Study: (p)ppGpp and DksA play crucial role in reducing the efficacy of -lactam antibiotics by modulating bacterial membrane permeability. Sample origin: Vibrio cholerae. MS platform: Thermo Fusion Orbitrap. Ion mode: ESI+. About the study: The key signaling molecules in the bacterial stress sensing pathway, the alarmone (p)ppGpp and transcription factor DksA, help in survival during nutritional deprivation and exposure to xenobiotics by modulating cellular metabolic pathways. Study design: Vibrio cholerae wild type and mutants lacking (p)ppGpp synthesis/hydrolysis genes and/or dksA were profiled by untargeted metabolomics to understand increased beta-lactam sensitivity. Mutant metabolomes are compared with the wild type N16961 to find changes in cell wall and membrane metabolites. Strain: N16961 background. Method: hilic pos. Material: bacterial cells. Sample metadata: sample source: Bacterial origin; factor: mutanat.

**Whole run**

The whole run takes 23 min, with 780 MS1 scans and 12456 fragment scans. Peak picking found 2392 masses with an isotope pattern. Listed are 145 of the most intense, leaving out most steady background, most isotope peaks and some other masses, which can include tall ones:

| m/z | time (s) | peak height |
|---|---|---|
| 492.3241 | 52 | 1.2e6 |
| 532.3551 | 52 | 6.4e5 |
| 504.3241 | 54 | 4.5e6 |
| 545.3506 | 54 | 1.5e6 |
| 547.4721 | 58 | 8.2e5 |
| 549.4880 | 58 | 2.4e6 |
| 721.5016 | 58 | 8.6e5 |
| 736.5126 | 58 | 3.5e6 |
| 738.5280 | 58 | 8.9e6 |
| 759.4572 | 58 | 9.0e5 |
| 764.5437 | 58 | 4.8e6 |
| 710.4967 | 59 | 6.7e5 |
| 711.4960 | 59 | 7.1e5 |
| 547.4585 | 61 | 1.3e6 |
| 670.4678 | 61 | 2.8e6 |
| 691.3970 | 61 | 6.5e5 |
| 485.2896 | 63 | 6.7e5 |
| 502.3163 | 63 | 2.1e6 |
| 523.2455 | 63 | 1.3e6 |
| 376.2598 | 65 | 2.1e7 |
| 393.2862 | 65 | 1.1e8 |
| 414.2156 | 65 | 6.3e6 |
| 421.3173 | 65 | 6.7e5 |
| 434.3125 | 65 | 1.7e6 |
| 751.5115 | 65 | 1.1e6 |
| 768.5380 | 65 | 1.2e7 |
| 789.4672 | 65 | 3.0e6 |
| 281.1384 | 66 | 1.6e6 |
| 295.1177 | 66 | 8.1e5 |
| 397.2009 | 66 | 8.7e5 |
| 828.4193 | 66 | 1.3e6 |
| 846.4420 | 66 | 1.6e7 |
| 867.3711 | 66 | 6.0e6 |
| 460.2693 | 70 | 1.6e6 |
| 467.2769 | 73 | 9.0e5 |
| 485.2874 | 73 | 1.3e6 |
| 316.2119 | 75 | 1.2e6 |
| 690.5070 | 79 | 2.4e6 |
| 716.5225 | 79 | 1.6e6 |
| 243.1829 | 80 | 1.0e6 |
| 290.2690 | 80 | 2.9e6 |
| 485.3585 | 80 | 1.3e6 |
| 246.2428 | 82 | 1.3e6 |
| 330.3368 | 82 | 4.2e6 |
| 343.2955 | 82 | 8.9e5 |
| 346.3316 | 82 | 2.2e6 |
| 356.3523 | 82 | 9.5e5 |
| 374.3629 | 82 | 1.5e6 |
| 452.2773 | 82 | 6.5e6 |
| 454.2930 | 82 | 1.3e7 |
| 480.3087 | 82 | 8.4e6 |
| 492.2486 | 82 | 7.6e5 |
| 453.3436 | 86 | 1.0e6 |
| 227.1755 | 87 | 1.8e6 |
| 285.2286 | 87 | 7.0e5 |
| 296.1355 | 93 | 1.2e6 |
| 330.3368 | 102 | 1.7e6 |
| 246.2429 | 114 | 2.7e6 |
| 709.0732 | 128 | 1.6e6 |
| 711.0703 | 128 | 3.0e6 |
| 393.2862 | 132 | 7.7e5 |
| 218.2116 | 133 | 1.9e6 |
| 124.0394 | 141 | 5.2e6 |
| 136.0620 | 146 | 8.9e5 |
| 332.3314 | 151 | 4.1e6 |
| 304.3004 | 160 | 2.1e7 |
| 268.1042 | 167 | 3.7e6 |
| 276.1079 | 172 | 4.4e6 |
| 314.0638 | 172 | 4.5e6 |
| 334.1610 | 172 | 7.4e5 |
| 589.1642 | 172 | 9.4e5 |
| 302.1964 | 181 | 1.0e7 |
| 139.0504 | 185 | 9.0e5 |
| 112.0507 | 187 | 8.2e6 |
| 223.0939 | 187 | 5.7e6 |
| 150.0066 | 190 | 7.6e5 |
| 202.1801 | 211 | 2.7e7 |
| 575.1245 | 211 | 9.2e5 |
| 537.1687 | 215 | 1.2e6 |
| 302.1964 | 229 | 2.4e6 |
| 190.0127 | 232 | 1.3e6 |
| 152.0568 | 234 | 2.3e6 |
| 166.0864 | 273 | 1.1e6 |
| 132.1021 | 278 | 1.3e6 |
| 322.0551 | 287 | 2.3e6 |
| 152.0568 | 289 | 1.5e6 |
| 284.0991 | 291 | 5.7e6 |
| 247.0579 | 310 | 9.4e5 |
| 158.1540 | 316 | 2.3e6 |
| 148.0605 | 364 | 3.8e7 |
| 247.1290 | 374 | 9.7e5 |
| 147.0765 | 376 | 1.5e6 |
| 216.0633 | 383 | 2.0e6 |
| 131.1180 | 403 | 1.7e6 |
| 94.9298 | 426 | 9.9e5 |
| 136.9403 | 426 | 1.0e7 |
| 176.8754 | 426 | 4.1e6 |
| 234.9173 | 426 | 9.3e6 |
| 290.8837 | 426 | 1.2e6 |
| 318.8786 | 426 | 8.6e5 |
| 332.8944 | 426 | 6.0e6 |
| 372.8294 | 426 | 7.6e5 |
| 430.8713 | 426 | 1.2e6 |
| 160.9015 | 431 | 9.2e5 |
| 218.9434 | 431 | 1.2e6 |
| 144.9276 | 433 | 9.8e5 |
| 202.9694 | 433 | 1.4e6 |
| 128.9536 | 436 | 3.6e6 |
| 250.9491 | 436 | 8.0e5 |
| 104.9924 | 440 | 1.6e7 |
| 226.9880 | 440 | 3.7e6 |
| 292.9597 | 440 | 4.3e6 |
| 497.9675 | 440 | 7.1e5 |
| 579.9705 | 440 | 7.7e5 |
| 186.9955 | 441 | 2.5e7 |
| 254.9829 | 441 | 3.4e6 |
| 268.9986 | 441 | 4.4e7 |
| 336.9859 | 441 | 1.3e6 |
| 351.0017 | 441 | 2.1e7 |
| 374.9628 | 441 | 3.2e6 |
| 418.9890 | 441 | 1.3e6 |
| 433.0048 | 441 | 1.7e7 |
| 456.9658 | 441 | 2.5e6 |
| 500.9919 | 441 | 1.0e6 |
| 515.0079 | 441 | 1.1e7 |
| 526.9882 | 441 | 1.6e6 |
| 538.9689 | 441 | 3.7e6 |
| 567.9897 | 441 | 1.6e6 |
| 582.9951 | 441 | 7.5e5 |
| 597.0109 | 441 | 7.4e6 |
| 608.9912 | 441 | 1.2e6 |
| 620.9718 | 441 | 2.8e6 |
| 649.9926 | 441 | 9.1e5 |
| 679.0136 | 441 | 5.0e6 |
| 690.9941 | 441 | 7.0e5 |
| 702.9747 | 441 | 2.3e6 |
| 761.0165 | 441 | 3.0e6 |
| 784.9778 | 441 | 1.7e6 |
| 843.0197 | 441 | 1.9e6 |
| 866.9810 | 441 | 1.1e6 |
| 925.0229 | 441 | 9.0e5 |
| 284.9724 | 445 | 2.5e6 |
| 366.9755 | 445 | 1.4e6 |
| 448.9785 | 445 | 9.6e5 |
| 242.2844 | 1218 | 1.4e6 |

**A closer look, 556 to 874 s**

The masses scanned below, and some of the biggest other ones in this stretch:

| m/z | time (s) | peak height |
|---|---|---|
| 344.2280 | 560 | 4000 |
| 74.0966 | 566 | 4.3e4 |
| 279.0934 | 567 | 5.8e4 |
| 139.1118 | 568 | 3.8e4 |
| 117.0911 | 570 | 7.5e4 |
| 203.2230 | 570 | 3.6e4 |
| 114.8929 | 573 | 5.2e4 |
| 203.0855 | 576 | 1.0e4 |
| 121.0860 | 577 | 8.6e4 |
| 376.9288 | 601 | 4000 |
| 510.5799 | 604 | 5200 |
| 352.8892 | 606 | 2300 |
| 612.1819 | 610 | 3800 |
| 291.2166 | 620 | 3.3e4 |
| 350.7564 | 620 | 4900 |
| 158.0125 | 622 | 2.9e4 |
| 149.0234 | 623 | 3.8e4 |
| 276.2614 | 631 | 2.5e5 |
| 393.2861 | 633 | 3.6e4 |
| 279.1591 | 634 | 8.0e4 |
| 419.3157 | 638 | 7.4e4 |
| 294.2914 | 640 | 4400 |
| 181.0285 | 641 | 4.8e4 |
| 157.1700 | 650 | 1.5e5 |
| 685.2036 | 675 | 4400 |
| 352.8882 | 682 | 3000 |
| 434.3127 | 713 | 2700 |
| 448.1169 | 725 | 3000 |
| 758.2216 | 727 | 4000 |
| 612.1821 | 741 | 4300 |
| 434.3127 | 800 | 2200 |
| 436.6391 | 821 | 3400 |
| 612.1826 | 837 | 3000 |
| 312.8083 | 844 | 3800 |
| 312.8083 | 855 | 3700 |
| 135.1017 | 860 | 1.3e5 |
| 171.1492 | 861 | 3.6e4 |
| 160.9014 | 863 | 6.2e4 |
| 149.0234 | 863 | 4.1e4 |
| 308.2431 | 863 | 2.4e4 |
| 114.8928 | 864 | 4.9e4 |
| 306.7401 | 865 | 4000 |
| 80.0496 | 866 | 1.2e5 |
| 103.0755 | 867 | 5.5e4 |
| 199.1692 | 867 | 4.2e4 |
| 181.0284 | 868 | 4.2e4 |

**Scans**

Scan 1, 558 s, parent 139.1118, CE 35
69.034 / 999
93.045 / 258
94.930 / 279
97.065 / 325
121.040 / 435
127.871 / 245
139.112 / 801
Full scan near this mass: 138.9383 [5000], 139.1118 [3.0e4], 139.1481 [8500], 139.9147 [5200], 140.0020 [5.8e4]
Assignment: Ion C9H15O+, likely [M+H]+ of C9H14O; structure open. A better scan would help confirm this. Confidence 0.82.
Chance of each structure for C9H14O [M+H]+: Isophorone, CC1=CC(=O)CC(C)(C)C1 (27%); nona-2,8-dien-4-one, C=CCCCC(=O)C=CC (8%); 2-pentylfuran, CCCCCc1ccco1 (8%); not listed (57%)
Peak formulas, by exact mass: 139.112 precursor; 97.065 C6H9O+ (loss of C3H6); 69.034 C4H5O+ (loss of C5H10)

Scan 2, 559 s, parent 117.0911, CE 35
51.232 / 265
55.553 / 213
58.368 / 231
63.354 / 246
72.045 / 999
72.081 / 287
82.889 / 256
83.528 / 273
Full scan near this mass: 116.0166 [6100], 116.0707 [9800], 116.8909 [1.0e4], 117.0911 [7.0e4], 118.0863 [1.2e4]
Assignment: Ion C6H13O2+, likely [M+H]+ of C6H12O2; structure open. Much of the strong signal is not assigned to this ion.

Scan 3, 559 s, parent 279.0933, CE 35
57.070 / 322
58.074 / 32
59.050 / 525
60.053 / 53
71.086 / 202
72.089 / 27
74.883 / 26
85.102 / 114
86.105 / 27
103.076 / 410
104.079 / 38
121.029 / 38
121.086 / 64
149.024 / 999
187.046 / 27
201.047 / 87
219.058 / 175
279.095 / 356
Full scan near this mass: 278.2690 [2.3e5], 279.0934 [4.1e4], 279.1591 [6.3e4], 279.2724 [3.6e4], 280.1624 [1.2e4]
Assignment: Ion formula probably C18H16OP+. Much of the strong signal is not assigned to this ion. The spectrum may be mixed.

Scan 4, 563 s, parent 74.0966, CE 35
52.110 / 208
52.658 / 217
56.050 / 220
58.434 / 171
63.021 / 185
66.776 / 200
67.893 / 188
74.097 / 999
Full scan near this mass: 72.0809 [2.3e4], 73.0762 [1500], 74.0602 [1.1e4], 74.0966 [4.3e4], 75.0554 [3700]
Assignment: The ion is C4H12N+. Much of the strong signal is not assigned to this ion.

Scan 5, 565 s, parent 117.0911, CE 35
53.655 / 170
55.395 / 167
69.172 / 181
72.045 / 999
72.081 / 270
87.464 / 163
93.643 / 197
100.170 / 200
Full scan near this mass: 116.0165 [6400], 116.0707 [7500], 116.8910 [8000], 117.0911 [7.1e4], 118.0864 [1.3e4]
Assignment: Ion C6H13O2+, likely [M+H]+ of C6H12O2; structure open. Much of the strong signal is not assigned to this ion.

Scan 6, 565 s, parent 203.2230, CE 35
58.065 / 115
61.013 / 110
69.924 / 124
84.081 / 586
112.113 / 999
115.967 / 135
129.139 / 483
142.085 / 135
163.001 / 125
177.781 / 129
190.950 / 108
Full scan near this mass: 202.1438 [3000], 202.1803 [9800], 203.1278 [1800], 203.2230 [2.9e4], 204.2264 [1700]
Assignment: Tentatively Spermine, NCCCNCCCCNCCCN (C10H26N4, [M+H]+). Much of the strong signal is not assigned to this ion.

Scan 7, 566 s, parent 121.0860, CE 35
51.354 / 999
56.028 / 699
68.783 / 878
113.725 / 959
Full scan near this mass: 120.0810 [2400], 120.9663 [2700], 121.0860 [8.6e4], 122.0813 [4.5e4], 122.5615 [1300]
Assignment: Ion formula probably C5H13O3+. A better scan would help confirm this. Much of the strong signal is not assigned to this ion.

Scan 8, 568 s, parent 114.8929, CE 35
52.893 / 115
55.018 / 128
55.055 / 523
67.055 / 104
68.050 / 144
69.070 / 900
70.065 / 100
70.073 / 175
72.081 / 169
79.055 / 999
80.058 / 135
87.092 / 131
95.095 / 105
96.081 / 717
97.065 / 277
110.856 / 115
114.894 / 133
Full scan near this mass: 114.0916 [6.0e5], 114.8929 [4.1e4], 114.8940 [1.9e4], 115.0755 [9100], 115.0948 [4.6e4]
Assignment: No confident match or formula. The spectrum may be mixed.

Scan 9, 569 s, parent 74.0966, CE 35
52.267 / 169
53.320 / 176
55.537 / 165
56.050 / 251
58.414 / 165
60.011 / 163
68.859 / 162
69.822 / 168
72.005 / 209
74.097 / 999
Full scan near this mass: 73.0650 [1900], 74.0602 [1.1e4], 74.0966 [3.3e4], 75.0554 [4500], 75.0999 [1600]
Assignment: Ion formula probably C4H12N+. Much of the strong signal is not assigned to this ion.

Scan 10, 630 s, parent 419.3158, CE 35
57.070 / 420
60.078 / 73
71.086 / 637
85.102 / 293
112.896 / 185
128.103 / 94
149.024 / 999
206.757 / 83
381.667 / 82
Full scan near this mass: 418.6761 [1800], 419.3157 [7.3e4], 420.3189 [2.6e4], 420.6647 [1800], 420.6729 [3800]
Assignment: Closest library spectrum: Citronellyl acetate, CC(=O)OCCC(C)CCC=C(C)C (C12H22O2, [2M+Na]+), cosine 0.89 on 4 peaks; too weak to name it. Tentative formulas, best first: C26H43O4+, score 0.76. Assuming C26H43O4+: assigned ions: 149.024 C8H5O3+, 85.102 C6H13+, 71.086 C5H11+, 57.070 C4H9+.

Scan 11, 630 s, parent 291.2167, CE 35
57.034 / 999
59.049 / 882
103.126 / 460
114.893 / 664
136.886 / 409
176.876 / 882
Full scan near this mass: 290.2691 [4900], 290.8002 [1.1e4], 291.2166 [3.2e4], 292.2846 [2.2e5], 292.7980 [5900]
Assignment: Ion formula probably C15H31O5+. Much of the strong signal is not assigned to this ion.

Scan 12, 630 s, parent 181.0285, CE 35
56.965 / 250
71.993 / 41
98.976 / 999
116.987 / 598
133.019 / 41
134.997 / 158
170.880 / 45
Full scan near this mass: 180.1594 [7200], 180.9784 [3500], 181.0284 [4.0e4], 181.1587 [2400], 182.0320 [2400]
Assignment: Reads as inorganic or metal-containing ion. Confidence 0.80.

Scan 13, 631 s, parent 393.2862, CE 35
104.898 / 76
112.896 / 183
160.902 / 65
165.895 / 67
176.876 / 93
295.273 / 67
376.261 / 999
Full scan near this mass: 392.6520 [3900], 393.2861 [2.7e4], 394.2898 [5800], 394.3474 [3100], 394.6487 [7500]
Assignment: Tentatively CC(C)(C)C(=O)Nc1cc(NC(=O)C(C)(C)C)cc(NC(=O)C(C)(C)C)c1 (C21H33N3O3, [M+NH4]+). A better scan would help confirm this. Confidence 0.55.
Chance of each structure for C21H33N3O3 [M+NH4]+: CC(C)(C)C(=O)Nc1cc(NC(=O)C(C)(C)C)cc(NC(=O)C(C)(C)C)c1 (55%); not listed (45%)
Peak formulas, by exact mass: 376.261 C21H34N3O3+ (loss of NH3)

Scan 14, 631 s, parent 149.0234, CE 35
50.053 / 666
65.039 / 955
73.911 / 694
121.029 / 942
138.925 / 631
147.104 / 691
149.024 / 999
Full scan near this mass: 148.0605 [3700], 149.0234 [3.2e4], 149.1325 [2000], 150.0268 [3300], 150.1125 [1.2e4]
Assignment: The ion is C8H5O3+.

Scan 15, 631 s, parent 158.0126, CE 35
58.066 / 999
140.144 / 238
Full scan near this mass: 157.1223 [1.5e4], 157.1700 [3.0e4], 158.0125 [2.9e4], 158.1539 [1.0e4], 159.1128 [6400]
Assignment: Reads as inorganic or metal-containing ion. A better scan would help confirm this. Confidence 0.78.

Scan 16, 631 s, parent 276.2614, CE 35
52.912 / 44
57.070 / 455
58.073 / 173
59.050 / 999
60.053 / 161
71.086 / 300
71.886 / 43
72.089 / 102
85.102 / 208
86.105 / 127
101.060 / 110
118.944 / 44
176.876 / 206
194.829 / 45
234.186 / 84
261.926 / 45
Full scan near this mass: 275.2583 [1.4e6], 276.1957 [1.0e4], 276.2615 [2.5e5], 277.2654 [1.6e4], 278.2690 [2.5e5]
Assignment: Ion C16H35O3+, likely [M+H]+ of C16H34O3; structure open. The selected precursor is its M+1 isotope peak. Confidence 0.92.

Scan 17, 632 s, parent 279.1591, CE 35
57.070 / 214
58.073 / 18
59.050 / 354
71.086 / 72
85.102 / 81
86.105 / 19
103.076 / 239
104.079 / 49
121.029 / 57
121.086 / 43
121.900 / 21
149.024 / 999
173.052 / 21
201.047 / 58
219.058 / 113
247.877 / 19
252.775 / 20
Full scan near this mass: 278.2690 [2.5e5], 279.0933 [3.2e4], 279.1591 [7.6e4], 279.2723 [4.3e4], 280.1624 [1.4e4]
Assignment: Ion C16H23O4+, likely [M+H]+ of C16H22O4; structure open. Confidence 0.79. The spectrum may be mixed.
Peak formulas, by exact mass: 149.024 C8H5O3+ (loss of C8H18O); 121.086 C5H13O3+ (loss of C11H10O); 121.029 C7H5O2+ (loss of C9H18O2); 103.076 C5H11O2+ (loss of C11H12O2); 85.102 C6H13+ (loss of C10H10O4); 71.086 C5H11+; 59.050 C3H7O+; 57.070 C4H9+

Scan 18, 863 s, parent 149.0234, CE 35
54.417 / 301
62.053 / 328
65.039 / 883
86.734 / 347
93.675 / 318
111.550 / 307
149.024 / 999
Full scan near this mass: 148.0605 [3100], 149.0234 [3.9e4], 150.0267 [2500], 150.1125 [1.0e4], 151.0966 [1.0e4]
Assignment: The ion is C8H5O3+. A better scan would help confirm this.

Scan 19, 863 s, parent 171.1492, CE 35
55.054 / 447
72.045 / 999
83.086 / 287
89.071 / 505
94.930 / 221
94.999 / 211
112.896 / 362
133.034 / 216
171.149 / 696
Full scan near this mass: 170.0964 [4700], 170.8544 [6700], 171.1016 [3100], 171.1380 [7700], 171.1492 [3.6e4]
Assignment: Tentatively 3-Cyclohexyl-1,1-dimethylurea, CN(C)C(=O)NC1CCCCC1 (C9H18N2O, [M+H]+). Confidence 0.60.
Chance of each structure for C9H18N2O [M+H]+: 3-Cyclohexyl-1,1-dimethylurea, CN(C)C(=O)NC1CCCCC1 (60%); N,N,4,4,6-pentamethyl-5,6-dihydro-1,3-oxazin-2-amine, CC1CC(C)(C)N=C(N(C)C)O1 (5%); not listed (35%)
Peak formulas, by exact mass: 171.149 precursor; 89.071 C3H9N2O+ (loss of C6H10); 83.086 C6H11+ (loss of C3H8N2O); 72.045 C3H6NO+ (loss of C6H13N); 55.054 C4H7+ (loss of C5H12N2O)

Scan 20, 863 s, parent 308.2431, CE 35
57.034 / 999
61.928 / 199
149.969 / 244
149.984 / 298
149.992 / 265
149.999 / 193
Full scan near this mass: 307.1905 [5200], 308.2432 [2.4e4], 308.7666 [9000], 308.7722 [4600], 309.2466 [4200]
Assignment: Ion formula probably C15H34NO5+. Another ion of the same compound would help confirm this. Much of the strong signal is not assigned to this ion.

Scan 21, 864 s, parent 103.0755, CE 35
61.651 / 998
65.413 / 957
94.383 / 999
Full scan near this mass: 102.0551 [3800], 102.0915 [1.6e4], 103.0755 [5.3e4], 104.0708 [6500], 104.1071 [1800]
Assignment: The ion is C5H11O2+. A better scan would help confirm this. Much of the strong signal is not assigned to this ion.

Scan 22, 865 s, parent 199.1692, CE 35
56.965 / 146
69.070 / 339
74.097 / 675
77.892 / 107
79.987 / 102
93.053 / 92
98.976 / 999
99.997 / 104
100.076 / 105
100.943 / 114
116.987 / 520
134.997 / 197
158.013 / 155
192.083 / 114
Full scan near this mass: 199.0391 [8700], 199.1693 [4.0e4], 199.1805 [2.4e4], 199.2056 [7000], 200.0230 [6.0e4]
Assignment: Ion formula probably C12H23O2+. Much of the strong signal is not assigned to this ion. The spectrum may be mixed.

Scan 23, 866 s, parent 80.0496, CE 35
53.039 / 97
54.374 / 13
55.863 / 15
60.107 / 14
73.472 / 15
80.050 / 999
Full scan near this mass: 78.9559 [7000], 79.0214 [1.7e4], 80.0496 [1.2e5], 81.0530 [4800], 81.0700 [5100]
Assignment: The ion is C5H6N+. A better scan would help confirm this. Confidence 0.98.
Peak formulas, by exact mass: 80.050 precursor; 53.039 C4H5+ (loss of HCN)

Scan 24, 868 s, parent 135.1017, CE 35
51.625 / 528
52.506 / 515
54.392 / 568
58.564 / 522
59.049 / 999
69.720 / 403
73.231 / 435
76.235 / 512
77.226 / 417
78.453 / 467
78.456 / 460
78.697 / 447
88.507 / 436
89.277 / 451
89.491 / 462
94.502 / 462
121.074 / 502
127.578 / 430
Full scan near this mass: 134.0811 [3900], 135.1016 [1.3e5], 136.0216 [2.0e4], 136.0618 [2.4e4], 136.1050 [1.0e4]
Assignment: The ion is C6H15O3+. A better scan would help confirm this. Much of the strong signal is not assigned to this ion.

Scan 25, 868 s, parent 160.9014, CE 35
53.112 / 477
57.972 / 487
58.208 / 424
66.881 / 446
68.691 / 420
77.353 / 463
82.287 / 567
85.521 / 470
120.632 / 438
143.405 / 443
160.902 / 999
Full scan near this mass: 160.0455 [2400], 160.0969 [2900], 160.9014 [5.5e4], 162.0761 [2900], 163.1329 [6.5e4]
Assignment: Reads as inorganic or metal-containing ion. A better scan would help confirm this. Confidence 0.78.

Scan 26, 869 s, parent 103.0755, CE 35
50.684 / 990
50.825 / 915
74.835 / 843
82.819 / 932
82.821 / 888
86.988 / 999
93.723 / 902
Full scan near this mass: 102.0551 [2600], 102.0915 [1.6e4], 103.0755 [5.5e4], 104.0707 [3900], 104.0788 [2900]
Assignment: The ion is C5H11O2+. A better scan would help confirm this. Much of the strong signal is not assigned to this ion.

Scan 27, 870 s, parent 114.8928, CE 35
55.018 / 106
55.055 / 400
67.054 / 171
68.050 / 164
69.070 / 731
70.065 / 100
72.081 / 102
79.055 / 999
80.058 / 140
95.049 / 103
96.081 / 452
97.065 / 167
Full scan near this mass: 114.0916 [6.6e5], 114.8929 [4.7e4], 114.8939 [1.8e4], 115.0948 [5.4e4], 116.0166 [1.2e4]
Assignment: Not annotated. The spectrum may be mixed.

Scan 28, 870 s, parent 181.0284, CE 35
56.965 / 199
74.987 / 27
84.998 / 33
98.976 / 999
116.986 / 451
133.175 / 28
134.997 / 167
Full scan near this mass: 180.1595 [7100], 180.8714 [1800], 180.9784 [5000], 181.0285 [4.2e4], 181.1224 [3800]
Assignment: Reads as inorganic or metal-containing ion. Confidence 0.80.

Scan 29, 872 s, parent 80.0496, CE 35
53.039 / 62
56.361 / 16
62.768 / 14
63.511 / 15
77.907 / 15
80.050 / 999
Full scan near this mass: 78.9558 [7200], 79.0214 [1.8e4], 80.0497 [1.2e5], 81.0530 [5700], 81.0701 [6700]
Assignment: The ion is C5H6N+. A better scan would help confirm this. Confidence 0.98.
Peak formulas, by exact mass: 80.050 precursor; 53.039 C4H5+ (loss of HCN)

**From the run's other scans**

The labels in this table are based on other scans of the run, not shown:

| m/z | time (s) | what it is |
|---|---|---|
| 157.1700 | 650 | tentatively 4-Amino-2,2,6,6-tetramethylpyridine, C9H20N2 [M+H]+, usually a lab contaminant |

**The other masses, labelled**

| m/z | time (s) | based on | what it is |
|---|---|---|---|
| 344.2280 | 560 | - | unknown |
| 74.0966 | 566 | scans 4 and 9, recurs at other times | probably C4H12N+ (the spectrum may be mixed) (perhaps background, or a peak's tail) |
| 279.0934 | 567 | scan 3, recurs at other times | tentatively C18H16OP+ (the spectrum may be mixed) (perhaps background, or a peak's tail) |
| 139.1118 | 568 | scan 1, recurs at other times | probably C9H14O [M+H]+ (perhaps background, or a peak's tail) |
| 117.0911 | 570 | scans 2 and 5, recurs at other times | probably C6H12O2 [M+H]+ (the spectrum may be mixed) (perhaps background, or a peak's tail) |
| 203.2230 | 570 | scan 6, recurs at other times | tentatively Spermine, C10H26N4 [M+H]+ (the spectrum may be mixed) (perhaps background, or a peak's tail) |
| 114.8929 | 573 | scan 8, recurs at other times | unknown (perhaps background, or a peak's tail) |
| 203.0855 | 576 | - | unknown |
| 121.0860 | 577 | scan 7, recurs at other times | tentatively C5H13O3+ (the spectrum may be mixed) (perhaps background, or a peak's tail) |
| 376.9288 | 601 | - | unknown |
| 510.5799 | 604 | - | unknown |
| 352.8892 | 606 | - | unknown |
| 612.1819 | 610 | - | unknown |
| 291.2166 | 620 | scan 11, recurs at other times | tentatively C15H31O5+ (the spectrum may be mixed) (perhaps background, or a peak's tail) |
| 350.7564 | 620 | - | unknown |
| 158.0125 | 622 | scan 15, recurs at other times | probably an inorganic or metal-containing ion (perhaps background, or a peak's tail) |
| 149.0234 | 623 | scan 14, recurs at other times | probably C8H5O3+ (perhaps background, or a peak's tail) |
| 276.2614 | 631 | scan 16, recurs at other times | perhaps an isotope peak of C16H35O3+ (perhaps background, or a peak's tail) |
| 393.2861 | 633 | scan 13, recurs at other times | tentatively CC(C)(C)C(=O)Nc1cc(NC(=O)C(C)(C)C)cc(NC(=O)C(C)(C)C)c1, C21H33N3O3 [M+NH4]+, usually a lab contaminant (perhaps background, or a peak's tail) |
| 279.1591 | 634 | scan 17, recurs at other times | probably C16H22O4 [M+H]+ (the spectrum may be mixed) (perhaps background, or a peak's tail) |
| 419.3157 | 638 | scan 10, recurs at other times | unknown (perhaps background, or a peak's tail) |
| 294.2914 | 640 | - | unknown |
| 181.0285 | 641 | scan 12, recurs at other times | probably an inorganic or metal-containing ion (perhaps background, or a peak's tail) |
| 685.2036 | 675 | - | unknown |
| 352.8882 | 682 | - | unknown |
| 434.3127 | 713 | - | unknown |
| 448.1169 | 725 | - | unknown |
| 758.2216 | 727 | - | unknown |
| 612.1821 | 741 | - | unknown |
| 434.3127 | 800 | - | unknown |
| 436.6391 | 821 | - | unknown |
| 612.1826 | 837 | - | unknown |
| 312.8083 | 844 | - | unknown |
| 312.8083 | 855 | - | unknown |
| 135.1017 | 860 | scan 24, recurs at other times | probably C6H15O3+ (the spectrum may be mixed) (perhaps background, or a peak's tail) |
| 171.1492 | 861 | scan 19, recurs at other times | tentatively 3-Cyclohexyl-1,1-dimethylurea, C9H18N2O [M+H]+ (perhaps background, or a peak's tail) |
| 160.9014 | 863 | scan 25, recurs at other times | probably an inorganic or metal-containing ion (perhaps background, or a peak's tail) |
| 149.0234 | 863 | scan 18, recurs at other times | probably C8H5O3+ (perhaps background, or a peak's tail) |
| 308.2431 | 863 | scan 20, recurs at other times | tentatively C15H34NO5+ (the spectrum may be mixed) (perhaps background, or a peak's tail) |
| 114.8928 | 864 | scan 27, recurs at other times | unknown (perhaps background, or a peak's tail) |
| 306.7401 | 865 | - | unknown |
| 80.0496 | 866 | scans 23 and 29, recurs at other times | probably C5H6N+ (perhaps background, or a peak's tail) |
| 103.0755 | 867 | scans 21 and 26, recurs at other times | probably C5H11O2+ (the spectrum may be mixed) (perhaps background, or a peak's tail) |
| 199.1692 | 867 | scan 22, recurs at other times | tentatively C12H23O2+ (the spectrum may be mixed) (perhaps background, or a peak's tail) |
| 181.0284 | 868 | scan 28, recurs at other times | probably an inorganic or metal-containing ion (perhaps background, or a peak's tail) |